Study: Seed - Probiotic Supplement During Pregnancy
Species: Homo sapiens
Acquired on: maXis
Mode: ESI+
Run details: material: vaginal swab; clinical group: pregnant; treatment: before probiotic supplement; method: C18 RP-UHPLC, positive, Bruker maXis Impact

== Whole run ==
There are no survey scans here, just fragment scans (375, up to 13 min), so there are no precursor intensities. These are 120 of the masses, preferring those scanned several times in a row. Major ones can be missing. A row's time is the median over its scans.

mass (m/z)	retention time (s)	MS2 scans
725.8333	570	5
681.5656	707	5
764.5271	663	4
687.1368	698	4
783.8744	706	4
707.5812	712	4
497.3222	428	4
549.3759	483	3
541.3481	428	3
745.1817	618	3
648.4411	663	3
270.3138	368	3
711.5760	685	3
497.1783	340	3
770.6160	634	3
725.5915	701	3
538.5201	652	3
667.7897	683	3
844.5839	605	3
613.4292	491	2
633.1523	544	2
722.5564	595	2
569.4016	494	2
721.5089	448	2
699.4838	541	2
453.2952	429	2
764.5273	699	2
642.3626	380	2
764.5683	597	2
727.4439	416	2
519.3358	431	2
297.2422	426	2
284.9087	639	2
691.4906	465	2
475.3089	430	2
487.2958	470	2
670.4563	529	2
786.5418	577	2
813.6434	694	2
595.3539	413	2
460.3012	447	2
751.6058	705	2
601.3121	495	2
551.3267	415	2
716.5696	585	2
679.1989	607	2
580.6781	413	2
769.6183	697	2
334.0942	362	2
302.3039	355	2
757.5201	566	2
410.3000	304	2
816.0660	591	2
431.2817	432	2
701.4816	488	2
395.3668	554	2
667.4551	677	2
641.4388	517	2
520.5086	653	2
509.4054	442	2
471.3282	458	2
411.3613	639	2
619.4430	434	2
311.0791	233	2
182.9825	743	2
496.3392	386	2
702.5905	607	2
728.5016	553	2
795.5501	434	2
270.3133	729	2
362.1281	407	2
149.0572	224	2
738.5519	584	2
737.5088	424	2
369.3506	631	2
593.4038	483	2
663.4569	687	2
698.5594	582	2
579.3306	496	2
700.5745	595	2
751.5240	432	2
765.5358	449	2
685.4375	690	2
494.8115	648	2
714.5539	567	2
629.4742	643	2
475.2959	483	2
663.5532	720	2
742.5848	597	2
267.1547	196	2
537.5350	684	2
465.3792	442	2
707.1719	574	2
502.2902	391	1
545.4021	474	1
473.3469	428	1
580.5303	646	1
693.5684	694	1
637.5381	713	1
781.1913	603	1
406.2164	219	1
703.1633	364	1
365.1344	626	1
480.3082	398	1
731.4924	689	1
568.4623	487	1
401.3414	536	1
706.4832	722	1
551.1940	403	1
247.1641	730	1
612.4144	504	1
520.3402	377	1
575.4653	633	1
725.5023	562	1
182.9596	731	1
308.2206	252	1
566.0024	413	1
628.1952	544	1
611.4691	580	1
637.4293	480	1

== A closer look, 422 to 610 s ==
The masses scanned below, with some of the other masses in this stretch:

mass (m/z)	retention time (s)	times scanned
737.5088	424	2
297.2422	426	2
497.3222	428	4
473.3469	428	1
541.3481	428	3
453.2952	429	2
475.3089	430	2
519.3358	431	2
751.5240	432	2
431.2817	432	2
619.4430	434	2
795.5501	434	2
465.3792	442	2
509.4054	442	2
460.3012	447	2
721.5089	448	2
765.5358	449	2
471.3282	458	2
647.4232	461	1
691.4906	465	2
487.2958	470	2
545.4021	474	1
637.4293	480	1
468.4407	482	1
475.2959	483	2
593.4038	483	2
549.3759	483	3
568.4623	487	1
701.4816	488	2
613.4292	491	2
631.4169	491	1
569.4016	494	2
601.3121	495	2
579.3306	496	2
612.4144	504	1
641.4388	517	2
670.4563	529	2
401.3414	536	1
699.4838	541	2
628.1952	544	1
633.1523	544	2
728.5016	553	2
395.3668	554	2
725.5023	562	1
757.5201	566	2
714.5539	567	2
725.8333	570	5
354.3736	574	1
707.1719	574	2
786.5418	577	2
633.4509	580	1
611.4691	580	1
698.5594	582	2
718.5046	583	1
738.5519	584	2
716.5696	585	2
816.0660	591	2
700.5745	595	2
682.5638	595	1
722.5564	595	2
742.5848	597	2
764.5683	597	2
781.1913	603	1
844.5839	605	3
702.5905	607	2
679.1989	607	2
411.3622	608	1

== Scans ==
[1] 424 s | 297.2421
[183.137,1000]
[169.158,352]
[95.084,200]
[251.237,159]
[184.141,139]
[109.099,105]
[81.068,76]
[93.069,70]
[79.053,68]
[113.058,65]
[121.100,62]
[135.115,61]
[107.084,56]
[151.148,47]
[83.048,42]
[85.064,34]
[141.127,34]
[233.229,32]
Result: Likely formula C18H32O3 ([M+H]+, ion C18H33O3+).
Peak formulas, by exact mass:
- 251.237 = C17H31O+ (CH2O2 lost)
- 183.137 = C11H19O2+
- 169.158 = C11H21O+
- 151.148 = C11H19+
- 135.115 = C10H15+
- 121.100 = C9H13+
- 113.058 = C6H9O2+
- 109.099 = C8H13+
- 107.084 = C8H11+
- 95.084 = C7H11+
- 93.069 = C7H9+
- 83.048 = C5H7O+
- 81.068 = C6H9+
- 79.053 = C6H7+

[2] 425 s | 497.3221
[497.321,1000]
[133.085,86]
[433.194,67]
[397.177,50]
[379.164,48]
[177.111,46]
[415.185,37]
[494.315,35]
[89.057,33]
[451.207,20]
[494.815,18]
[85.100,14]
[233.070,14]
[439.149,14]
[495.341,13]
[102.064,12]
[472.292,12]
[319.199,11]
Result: Fragments with one fitting formula: 102.064 C3H8N3O+, 89.057 C4H9O2+, 85.100 C6H13+. Often a marker: 89.057 (polyethylene glycol unit); isomers are possible.

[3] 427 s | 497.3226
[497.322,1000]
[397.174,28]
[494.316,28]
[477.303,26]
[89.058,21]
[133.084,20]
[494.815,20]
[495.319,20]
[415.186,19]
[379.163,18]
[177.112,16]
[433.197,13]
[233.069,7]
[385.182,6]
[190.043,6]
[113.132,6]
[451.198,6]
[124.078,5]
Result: Fragments with one fitting formula: 113.132 C8H17+, 89.058 C4H9O2+. Often a marker: 89.058 (polyethylene glycol unit); isomers are possible.

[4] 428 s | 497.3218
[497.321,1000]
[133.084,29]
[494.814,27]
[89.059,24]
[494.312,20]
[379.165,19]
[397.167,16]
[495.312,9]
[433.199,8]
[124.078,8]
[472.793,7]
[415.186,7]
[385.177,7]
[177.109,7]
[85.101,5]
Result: Fragments with one fitting formula: 89.059 C4H9O2+, 85.101 C6H13+. Often a marker: 89.059 (polyethylene glycol unit); isomers are possible.

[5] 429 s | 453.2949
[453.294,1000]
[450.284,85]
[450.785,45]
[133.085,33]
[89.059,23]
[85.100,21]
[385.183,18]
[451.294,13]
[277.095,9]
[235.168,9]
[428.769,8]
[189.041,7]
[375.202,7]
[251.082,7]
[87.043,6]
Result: Fragments with one fitting formula: 89.059 C4H9O2+, 87.043 C4H7O2+, 85.100 C6H13+. Often a marker: 89.059 (polyethylene glycol unit); isomers are possible.

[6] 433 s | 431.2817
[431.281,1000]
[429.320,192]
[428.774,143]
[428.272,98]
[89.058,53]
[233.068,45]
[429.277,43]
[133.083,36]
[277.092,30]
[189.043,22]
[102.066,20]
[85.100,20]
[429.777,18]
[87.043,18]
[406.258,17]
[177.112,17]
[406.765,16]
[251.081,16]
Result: Fragments with one fitting formula: 89.058 C4H9O2+, 87.043 C4H7O2+, 85.100 C6H13+. Often a marker: 89.058 (polyethylene glycol unit); isomers are possible.

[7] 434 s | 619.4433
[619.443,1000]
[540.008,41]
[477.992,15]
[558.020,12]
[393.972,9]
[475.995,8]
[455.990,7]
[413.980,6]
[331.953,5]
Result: Best ion formula, uncertain: C31H64NaO10+. This ion alone may not settle the call.

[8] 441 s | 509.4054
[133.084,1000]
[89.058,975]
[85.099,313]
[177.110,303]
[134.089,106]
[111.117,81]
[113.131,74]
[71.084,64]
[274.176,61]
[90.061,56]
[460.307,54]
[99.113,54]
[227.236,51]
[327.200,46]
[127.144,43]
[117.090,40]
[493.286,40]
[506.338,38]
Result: Likely formula C27H56O8 ([M+H]+, ion C27H57O8+). Class: Organooxygen compounds. A better scan would help confirm this.
Candidates for C27H56O8 [M+H]+, with the chance of each:
- 0.14 CCCCCCCCCCCCCOCCOCCOCCOCCOCCOCCOCCO
- 0.06 CCCCCCCCCCCC(C)OCCOCCOCCOCCOCCOCCOCCO (in silico)
- 0.03 CC(C)CCCCCCCCCCOCCOCCOCCOCCOCCOCCOCCO
- 0.77 something else
Peak formulas, by exact mass:
- 327.200 = C14H31O8+
- 227.236 = C15H31O+
- 117.090 = C6H13O2+
- 113.131 = C8H17+
- 111.117 = C8H15+
- 85.099 = C6H13+
- 71.084 = C5H11+

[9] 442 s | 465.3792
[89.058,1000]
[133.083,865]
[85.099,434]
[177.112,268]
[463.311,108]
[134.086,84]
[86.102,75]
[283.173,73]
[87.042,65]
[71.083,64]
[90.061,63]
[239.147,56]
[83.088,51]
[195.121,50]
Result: Tentatively CCCCCCCCCCCCCOCCOCCOCCOCCOCCOCCO or a related isomer (C25H52O7, [M+H]+). Class: Organooxygen compounds.
Candidates for C25H52O7 [M+H]+, with the chance of each:
- 0.42 CCCCCCCCCCCCCOCCOCCOCCOCCOCCOCCO
- 0.05 CC(C)CCCCCCCCCCOCCOCCOCCOCCOCCOCCO
- 0.53 something else
Peak formulas, by exact mass:
- 283.173 = C12H27O7+
- 239.147 = C10H23O6+
- 195.121 = C8H19O5+
- 87.042 = C4H7O2+
- 85.099 = C6H13+

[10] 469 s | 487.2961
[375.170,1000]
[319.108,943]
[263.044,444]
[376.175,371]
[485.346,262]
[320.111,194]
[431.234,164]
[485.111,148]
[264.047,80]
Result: Tentatively CC(C)(C)c1cc2c(c(C(C)(C)C)c1)OP(=O)(O)Oc1c(cc(C(C)(C)C)cc1C(C)(C)C)C2 (C29H43O4P, [M+H]+). Class: Organic phosphoric acids and derivatives.
Candidates for C29H43O4P [M+H]+, with the chance of each:
- 0.58 CC(C)(C)c1cc2c(c(C(C)(C)C)c1)OP(=O)(O)Oc1c(cc(C(C)(C)C)cc1C(C)(C)C)C2
- 0.42 something else
Peak formulas, by exact mass:
- 431.234 = C25H36O4P+ (C4H8 lost)
- 375.170 = C21H28O4P+
- 319.108 = C17H20O4P+
- 263.044 = C13H12O4P+

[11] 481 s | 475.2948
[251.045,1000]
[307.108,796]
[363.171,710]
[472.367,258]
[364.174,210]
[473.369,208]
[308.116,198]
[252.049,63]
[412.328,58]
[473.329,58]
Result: Tentatively bis(2,4-ditert-butylphenyl) hydrogen phosphate, CC(C)(C)c1ccc(OP(=O)(O)Oc2ccc(C(C)(C)C)cc2C(C)(C)C)c(C(C)(C)C)c1 (C28H43O4P, [M+H]+). Class: Organic phosphoric acids and derivatives.
Candidates for C28H43O4P [M+H]+, with the chance of each:
- 0.55 bis(2,4-ditert-butylphenyl) hydrogen phosphate, CC(C)(C)c1ccc(OP(=O)(O)Oc2ccc(C(C)(C)C)cc2C(C)(C)C)c(C(C)(C)C)c1
- 0.45 something else
Peak formulas, by exact mass:
- 363.171 = C20H28O4P+
- 307.108 = C16H20O4P+

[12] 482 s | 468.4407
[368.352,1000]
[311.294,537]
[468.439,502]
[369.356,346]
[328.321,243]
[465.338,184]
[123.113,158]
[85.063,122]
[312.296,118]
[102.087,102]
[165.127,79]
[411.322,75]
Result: Tentatively CCCCCCCCCCCCCCCCCC(=O)OCCN1C(C)(C)CC(O)CC1(C)C or a related isomer (C29H57NO3, [M+H]+).
Peak formulas, by exact mass:
- 468.439 = C29H58NO3+ precursor
- 368.352 = C23H46NO2+
- 328.321 = C20H42NO2+
- 311.294 = C20H39O2+
- 165.127 = C11H17O+
- 85.063 = C5H9O+

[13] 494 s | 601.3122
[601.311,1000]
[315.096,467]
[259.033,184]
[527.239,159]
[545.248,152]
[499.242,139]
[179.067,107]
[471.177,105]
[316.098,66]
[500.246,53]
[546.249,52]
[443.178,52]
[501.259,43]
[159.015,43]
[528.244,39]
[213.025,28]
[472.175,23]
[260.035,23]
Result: Likely formula C28H51O10P ([M+Na]+, ion C28H51NaO10P+). A better scan would help confirm this.
Peak formulas, by exact mass:
- 601.311 = C28H51NaO10P+ precursor
- 545.248 = C24H43NaO10P+ (C4H8 lost)
- 527.239 = C24H41NaO9P+ (C4H10O lost)
- 471.177 = C20H33NaO9P+
- 443.178 = C19H33NaO8P+
- 179.067 = C8H12NaO3+
- 159.015 = C4H9NaO3P+

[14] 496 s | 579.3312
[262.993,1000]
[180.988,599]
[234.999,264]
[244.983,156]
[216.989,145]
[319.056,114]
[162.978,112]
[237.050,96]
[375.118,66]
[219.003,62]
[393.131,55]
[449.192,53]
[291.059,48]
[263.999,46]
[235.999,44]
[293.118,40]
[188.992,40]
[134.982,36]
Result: Comes out with scan 13, and together they fit one molecule, C28H51O10P, as [M+Na]+ there and [M+H]+ here. So this ion is probably C28H52O10P+.
Candidates for C28H51O10P [M+H]+, with the chance of each:
- 0.13 CCCCOC(=O)CC(C(=O)OCCCC)P(=O)(OCCCC)C(CC(=O)OCCCC)C(=O)OCCCC (in silico)
- 0.87 something else
Peak formulas, by exact mass:
- 449.192 = C20H34O9P+
- 393.131 = C16H26O9P+
- 293.118 = C19H17O3+
- 244.983 = C8H6O7P+
- 237.050 = C8H14O6P+
- 219.003 = C7H8O6P+
- 216.989 = C7H6O6P+
- 188.992 = C6H6O5P+
- 180.988 = C4H6O6P+
- 162.978 = C4H4O5P+

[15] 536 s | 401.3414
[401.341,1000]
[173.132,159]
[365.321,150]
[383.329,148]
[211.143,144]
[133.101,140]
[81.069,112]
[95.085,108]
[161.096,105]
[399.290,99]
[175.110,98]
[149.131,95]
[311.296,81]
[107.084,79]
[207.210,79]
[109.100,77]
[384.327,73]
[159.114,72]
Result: Likely formula C27H44O2 ([M+H]+, ion C27H45O2+). Class: Steroids and steroid derivatives.
Candidates for C27H44O2 [M+H]+, with the chance of each:
- 0.17 alfacalcidol, C=C1C(=CC=C2CCCC3(C)C2CCC3C(C)CCCC(C)C)CC(O)CC1O
- 0.16 7-Oxocholesterol, CC(C)CCCC(C)C1CCC2C3C(=O)C=C4CC(O)CCC4(C)C3CCC12C
- 0.10 CC(C)CCCC(C)C1CCC2C3CC=C4CC(O)CC(=O)C4(C)C3CCC12C
- 0.04 CC(C)CCCC(C)C1CCC2C3C(O)CC4=CCC(=O)CC4(C)C3CCC12C
- 0.53 something else
Peak formulas, by exact mass:
- 401.341 = C27H45O2+ precursor
- 383.329 = C27H43O+ (H2O lost)
- 365.321 = C27H41+ (2 H2O lost)
- 311.296 = C20H39O2+ (C7H6 lost)
- 207.210 = C15H27+
- 175.110 = C12H15O+
- 173.132 = C13H17+
- 161.096 = C11H13O+
- 149.131 = C11H17+
- 133.101 = C10H13+
- 109.100 = C8H13+
- 107.084 = C8H11+
- 95.085 = C7H11+
- 81.069 = C6H9+

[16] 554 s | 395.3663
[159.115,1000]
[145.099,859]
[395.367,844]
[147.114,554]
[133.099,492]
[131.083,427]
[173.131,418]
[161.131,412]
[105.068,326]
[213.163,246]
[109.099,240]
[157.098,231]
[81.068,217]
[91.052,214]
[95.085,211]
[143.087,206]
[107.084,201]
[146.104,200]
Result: Best ion formula, uncertain: C29H47+. Class: Steroids and steroid derivatives.
Candidates, with the chance of each:
- 0.19 Ikshusterol, CCC(CCC(C)C1CCC2C3C(O)C=C4CC(O)CCC4(C)C3CCC12C)C(C)C as [M+H-2H2O]+
- 0.04 Stigmast-4-ene-3,6-diol, CCC(CCC(C)C1CCC2C3CC(O)C4=CC(O)CCC4(C)C3CCC12C)C(C)C as [M+H-2H2O]+
- 0.04 CCC(CCC(C)C1CCC2C3C=CC4=CC=CCC4(C)C3CCC12C)C(C)C as [M+H]+
- 0.73 something else
Peak formulas, by exact mass:
- 395.367 = C29H47+ precursor
- 213.163 = C16H21+
- 173.131 = C13H17+
- 161.131 = C12H17+
- 159.115 = C12H15+
- 157.098 = C12H13+
- 147.114 = C11H15+
- 145.099 = C11H13+
- 133.099 = C10H13+
- 131.083 = C10H11+
- 109.099 = C8H13+
- 107.084 = C8H11+
- 105.068 = C8H9+
- 95.085 = C7H11+
- 81.068 = C6H9+

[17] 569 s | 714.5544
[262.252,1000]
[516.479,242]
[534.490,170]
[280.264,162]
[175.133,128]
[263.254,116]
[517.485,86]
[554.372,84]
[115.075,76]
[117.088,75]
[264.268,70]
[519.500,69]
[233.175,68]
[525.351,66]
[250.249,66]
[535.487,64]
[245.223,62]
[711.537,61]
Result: Tentatively the lipid HexCer 34:2;O3 (C40H75NO9, [M+H]+).
Peak formulas, by exact mass:
- 535.487 = C38H63O+
- 534.490 = C34H64NO3+
- 516.479 = C34H62NO2+
- 280.264 = C18H34NO+
- 264.268 = C18H34N+
- 262.252 = C18H32N+
- 250.249 = C17H32N+
- 245.223 = C18H29+
- 175.133 = C9H19O3+
- 115.075 = C6H11O2+

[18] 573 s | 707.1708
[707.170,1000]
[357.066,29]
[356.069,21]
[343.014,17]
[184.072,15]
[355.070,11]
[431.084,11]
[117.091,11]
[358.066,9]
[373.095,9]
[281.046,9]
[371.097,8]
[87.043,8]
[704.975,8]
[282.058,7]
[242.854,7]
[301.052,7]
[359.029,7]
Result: Reads as siloxane background ion. A better scan would help confirm this.

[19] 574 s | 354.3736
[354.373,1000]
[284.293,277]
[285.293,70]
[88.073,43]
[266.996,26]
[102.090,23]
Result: [M+H]+ of C23H47NO; probably amylamine-C18:0, CCCCCCCCCCCCCCCCCC(=O)NCCCCC or a near isomer. Class: Fatty Acyls.
Candidates for C23H47NO [M+H]+, with the chance of each:
- 0.46 amylamine-C18:0, CCCCCCCCCCCCCCCCCC(=O)NCCCCC
- 0.07 N-(3-methylbutyl)octadecanamide, CCCCCCCCCCCCCCCCCC(=O)NCCC(C)C
- 0.47 something else
Peak formulas, by exact mass:
- 354.373 = C23H48NO+ precursor
- 284.293 = C18H38NO+ (C5H10 lost)
- 102.090 = C5H12NO+

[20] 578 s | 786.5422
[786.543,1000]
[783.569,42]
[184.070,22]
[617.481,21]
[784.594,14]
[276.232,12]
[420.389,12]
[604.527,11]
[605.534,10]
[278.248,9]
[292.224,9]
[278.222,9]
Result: Best ion formula, uncertain: C44H78NNaO7P+. This ion alone may not settle the call.
Peak formulas, by exact mass:
- 786.543 = C44H78NNaO7P+ precursor
- 278.248 = C18H32NO+
- 276.232 = C18H30NO+

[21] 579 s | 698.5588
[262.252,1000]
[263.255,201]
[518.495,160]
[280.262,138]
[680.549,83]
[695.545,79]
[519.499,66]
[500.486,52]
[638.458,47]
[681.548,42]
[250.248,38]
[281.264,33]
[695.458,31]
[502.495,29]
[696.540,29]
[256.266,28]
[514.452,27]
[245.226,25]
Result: Likely formula C40H75NO8 ([M+H]+, ion C40H76NO8+).
Peak formulas, by exact mass:
- 680.549 = C40H74NO7+ (H2O lost)
- 518.495 = C34H64NO2+
- 500.486 = C34H62NO+
- 280.262 = C18H34NO+
- 262.252 = C18H32N+

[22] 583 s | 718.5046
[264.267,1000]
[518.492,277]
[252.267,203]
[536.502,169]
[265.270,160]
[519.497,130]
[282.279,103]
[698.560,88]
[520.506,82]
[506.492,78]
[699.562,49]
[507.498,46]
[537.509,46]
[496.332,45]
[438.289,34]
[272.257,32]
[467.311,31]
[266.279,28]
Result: Candidate ion formulas, none certain: C38H73NO9P+ 0.13.

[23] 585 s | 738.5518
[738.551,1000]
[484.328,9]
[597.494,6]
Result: [M+Na]+ of HexCer 34:1;O3, C40H77NO9. This ion alone may not settle the call.
Peak formulas, by exact mass:
- 738.551 = C40H77NNaO9+ precursor
- 484.328 = C26H46NO7+

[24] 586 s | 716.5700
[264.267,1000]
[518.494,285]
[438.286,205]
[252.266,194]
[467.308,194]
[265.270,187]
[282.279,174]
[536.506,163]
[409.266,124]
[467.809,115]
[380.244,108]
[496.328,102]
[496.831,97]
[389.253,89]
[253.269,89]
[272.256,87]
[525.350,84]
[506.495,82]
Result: Comes out with scan 23, and together they fit one molecule, C40H77NO9, as [M+Na]+ there and [M+H]+ here. The ion is then C40H78NO9+.
Peak formulas, by exact mass:
- 536.506 = C34H66NO3+
- 518.494 = C34H64NO2+
- 506.495 = C33H64NO2+
- 389.253 = C20H37O7+
- 380.244 = C21H34NO5+
- 282.279 = C18H36NO+
- 272.256 = C16H34NO2+
- 264.267 = C18H34N+
- 252.266 = C17H34N+

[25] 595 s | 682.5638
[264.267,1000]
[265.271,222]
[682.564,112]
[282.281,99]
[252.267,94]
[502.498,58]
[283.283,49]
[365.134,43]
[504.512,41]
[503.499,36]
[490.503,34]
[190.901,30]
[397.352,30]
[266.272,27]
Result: Probably HexCer 34:1;O2, C40H77NO8, as [M+H-H2O]+.
Peak formulas, by exact mass:
- 682.564 = C40H76NO7+ precursor
- 504.512 = C34H66NO+
- 502.498 = C34H64NO+
- 264.267 = C18H34N+
- 252.267 = C17H34N+

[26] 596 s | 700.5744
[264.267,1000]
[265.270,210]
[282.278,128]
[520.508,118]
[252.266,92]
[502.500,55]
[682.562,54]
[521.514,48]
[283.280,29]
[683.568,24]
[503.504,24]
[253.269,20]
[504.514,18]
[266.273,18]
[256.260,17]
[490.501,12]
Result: Comes out with scan 25, and together they fit one molecule, C40H77NO8, as [M+H-H2O]+ there and [M+H]+ here. hexosylceramide; HexCer 18:1;O2/16:0; C40H77NO8; [M+H]+. Double-bond positions are not determined.
Peak formulas, by exact mass:
- 682.562 = C40H76NO7+ (H2O lost)
- 520.508 = C34H66NO2+
- 502.500 = C34H64NO+
- 282.278 = C18H36NO+
- 264.267 = C18H34N+
- 252.266 = C17H34N+

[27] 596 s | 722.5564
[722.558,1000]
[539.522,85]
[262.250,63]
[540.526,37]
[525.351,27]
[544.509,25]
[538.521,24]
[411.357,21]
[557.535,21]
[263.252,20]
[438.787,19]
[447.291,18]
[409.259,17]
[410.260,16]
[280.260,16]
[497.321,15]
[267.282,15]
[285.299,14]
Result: Tentatively the lipid HexCer 34:1;O2 (C40H77NO8, [M+Na]+). This ion alone may not settle the call.
Peak formulas, by exact mass:
- 722.558 = C40H77NNaO8+ precursor
- 538.521 = C34H68NO3+
- 411.357 = C27H48NaO+

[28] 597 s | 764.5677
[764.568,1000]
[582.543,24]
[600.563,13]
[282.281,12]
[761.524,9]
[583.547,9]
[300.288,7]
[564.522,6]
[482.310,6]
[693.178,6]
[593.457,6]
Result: [M+Na]+ of HexCer 36:2;O3, C42H79NO9. This ion alone may not settle the call.
Peak formulas, by exact mass:
- 764.568 = C42H79NNaO9+ precursor
- 582.543 = C36H72NO4+
- 300.288 = C18H38NO2+
- 282.281 = C18H36NO+

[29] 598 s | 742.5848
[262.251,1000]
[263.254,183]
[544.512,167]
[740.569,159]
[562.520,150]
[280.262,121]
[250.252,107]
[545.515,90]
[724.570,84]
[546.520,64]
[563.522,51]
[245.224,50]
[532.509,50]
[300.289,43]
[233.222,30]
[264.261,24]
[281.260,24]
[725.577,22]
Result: Appears at about the same time as scan 28, and the two masses fit one molecule, C42H79NO9, as [M+Na]+ there and [M+H]+ here. That would make the ion C42H80NO9+.
Peak formulas, by exact mass:
- 724.570 = C42H78NO8+ (H2O lost)
- 562.520 = C36H68NO3+
- 546.520 = C36H68NO2+
- 545.515 = C33H69O5+
- 544.512 = C36H66NO2+
- 532.509 = C35H66NO2+
- 300.289 = C18H38NO2+
- 280.262 = C18H34NO+
- 262.251 = C18H32N+
- 250.252 = C17H32N+
- 245.224 = C18H29+

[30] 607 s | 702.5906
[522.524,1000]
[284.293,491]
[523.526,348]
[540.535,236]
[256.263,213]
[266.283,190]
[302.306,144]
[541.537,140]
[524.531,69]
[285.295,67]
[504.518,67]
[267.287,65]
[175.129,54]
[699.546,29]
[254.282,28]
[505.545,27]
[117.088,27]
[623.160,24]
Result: [M+H]+ of C40H79NO8. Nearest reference: HexCer 34:0;O2; the fit is partial.
Peak formulas, by exact mass:
- 540.535 = C34H70NO3+
- 522.524 = C34H68NO2+
- 284.293 = C18H38NO+
- 266.283 = C18H36N+
- 256.263 = C16H34NO+

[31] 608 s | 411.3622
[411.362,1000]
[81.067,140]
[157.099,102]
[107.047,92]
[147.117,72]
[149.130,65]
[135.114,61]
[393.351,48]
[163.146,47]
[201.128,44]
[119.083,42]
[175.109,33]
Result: Best ion formula, uncertain: C29H47O+.
Candidates for C29H46O [M+H]+, with the chance of each:
- 0.16 C=C(C(C)C)C1CC1C(C)C1CCC2C3CC=C4CC(O)CCC4(C)C3CCC12C
- 0.07 24-allenyl-cholesterol, C=C=C(CCC(C)C1CCC2C3CC=C4CC(O)CCC4(C)C3CCC12C)C(C)C
- 0.05 C=C1C(=O)CC2CCC3(C)C4CCC5(C)C(C(C)CCCC(C)C)CCC5C4CC123
- 0.04 Stigmasta-4,6-dien-3-one, CCC(CCC(C)C1CCC2C3C=CC4=CC(=O)CCC4(C)C3CCC12C)C(C)C
- 0.68 something else
Peak formulas, by exact mass:
- 411.362 = C29H47O+ precursor
- 393.351 = C29H45+ (H2O lost)
- 201.128 = C14H17O+
- 175.109 = C12H15O+
- 163.146 = C12H19+
- 157.099 = C12H13+
- 149.130 = C11H17+
- 147.117 = C11H15+
- 107.047 = C7H7O+

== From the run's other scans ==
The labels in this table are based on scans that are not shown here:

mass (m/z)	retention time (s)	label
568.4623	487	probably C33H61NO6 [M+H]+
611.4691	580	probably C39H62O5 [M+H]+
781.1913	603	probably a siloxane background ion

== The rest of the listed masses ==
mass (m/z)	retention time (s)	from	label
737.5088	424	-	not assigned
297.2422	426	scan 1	probably C18H32O3 [M+H]+
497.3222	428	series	likely a PEG-type polymer or detergent, in a series with steps of C2H4O
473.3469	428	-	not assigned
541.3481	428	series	likely a PEG-type polymer or detergent, in a series with steps of C2H4O
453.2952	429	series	likely a PEG-type polymer or detergent, in a series with steps of C2H4O
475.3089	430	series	likely a PEG-type polymer or detergent, in a series with steps of C2H4O
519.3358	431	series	likely a PEG-type polymer or detergent, in a series with steps of C2H4O
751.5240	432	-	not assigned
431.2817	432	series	likely a PEG-type polymer or detergent, in a series with steps of C2H4O
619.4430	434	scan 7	tentatively C31H64NaO10+
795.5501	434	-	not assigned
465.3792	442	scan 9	tentatively CCCCCCCCCCCCCOCCOCCOCCOCCOCCOCCO or an isomer, C25H52O7 [M+H]+, usually a lab contaminant
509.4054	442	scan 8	probably C27H56O8 [M+H]+
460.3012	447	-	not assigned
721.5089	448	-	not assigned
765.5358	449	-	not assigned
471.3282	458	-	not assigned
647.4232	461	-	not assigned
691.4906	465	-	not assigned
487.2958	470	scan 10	tentatively CC(C)(C)c1cc2c(c(C(C)(C)C)c1)OP(=O)(O)Oc1c(cc(C(C)(C)C)cc1C(C)(C)C)C2, C29H43O4P [M+H]+, usually a lab contaminant
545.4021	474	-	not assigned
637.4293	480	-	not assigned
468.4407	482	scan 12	tentatively CCCCCCCCCCCCCCCCCC(=O)OCCN1C(C)(C)CC(O)CC1(C)C or an isomer, C29H57NO3 [M+H]+, usually a lab contaminant
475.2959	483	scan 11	tentatively bis(2,4-ditert-butylphenyl) hydrogen phosphate, C28H43O4P [M+H]+, usually a lab contaminant
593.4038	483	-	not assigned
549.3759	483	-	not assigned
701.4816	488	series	likely a PEG-type polymer or detergent, in a series with steps of C2H4O
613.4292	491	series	likely a PEG-type polymer or detergent, in a series with steps of C2H4O
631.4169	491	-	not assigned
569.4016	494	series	likely a PEG-type polymer or detergent, in a series with steps of C2H4O
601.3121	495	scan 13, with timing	probably [M+Na]+ of the molecule that gives 579.3306 (C28H51O10P)
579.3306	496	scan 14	probably C28H51O10P [M+H]+
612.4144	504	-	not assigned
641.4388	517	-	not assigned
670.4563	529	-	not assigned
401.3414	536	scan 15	probably C27H44O2 [M+H]+
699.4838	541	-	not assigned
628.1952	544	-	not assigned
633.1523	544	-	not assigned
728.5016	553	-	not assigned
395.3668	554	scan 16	tentatively C29H47+
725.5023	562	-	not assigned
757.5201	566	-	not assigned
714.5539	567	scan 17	tentatively HexCer 34:2;O3, C40H75NO9 [M+H]+
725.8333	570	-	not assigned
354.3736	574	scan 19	likely amylamine-C18:0 or an isomer, C23H47NO [M+H]+
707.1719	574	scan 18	probably a siloxane background ion
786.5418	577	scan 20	tentatively C44H78NNaO7P+
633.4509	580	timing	probably [M+Na]+ of the molecule that gives 611.4691 (C39H62O5)
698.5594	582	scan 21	probably C40H75NO8 [M+H]+
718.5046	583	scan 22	not assigned
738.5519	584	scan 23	likely HexCer 34:1;O3, C40H77NO9 [M+Na]+
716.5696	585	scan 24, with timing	probably [M+H]+ of the molecule that gives 738.5519 (likely HexCer 34:1;O3)
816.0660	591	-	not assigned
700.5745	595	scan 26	HexCer 18:1;O2/16:0, C40H77NO8 [M+H]+
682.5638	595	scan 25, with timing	probably [M+H-H2O]+ of the molecule that gives 700.5745 (HexCer 18:1;O2/16:0)
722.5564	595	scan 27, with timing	probably [M+Na]+ of the molecule that gives 700.5745 (HexCer 18:1;O2/16:0)
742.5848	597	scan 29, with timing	probably [M+H]+ of the molecule that gives 764.5683 (likely HexCer 36:2;O3)
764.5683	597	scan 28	likely HexCer 36:2;O3, C42H79NO9 [M+Na]+
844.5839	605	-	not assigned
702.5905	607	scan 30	tentatively HexCer 34:0;O2 or an isomer, C40H79NO8 [M+H]+
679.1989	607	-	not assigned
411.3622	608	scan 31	tentatively C29H47O+

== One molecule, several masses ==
- At 496 s, 2 masses probably come from one molecule, C28H51O10P: 579.3306 [M+H]+ and 601.3121 [M+Na]+.
- At 580 s, 2 masses probably come from one molecule, C39H62O5: 611.4691 [M+H]+ and 633.4509 [M+Na]+.
- At 584 s, 2 masses probably come from one molecule, likely HexCer 34:1;O3 (C40H77NO9): 738.5519 [M+Na]+ and 716.5696 [M+H]+.
- At 595 s, 3 masses probably come from one molecule, HexCer 18:1;O2/16:0 (C40H77NO8): 700.5745 [M+H]+, 722.5564 [M+Na]+ and 682.5638 [M+H-H2O]+.
- At 597 s, 2 masses probably come from one molecule, likely HexCer 36:2;O3 (C42H79NO9): 764.5683 [M+Na]+ and 742.5848 [M+H]+.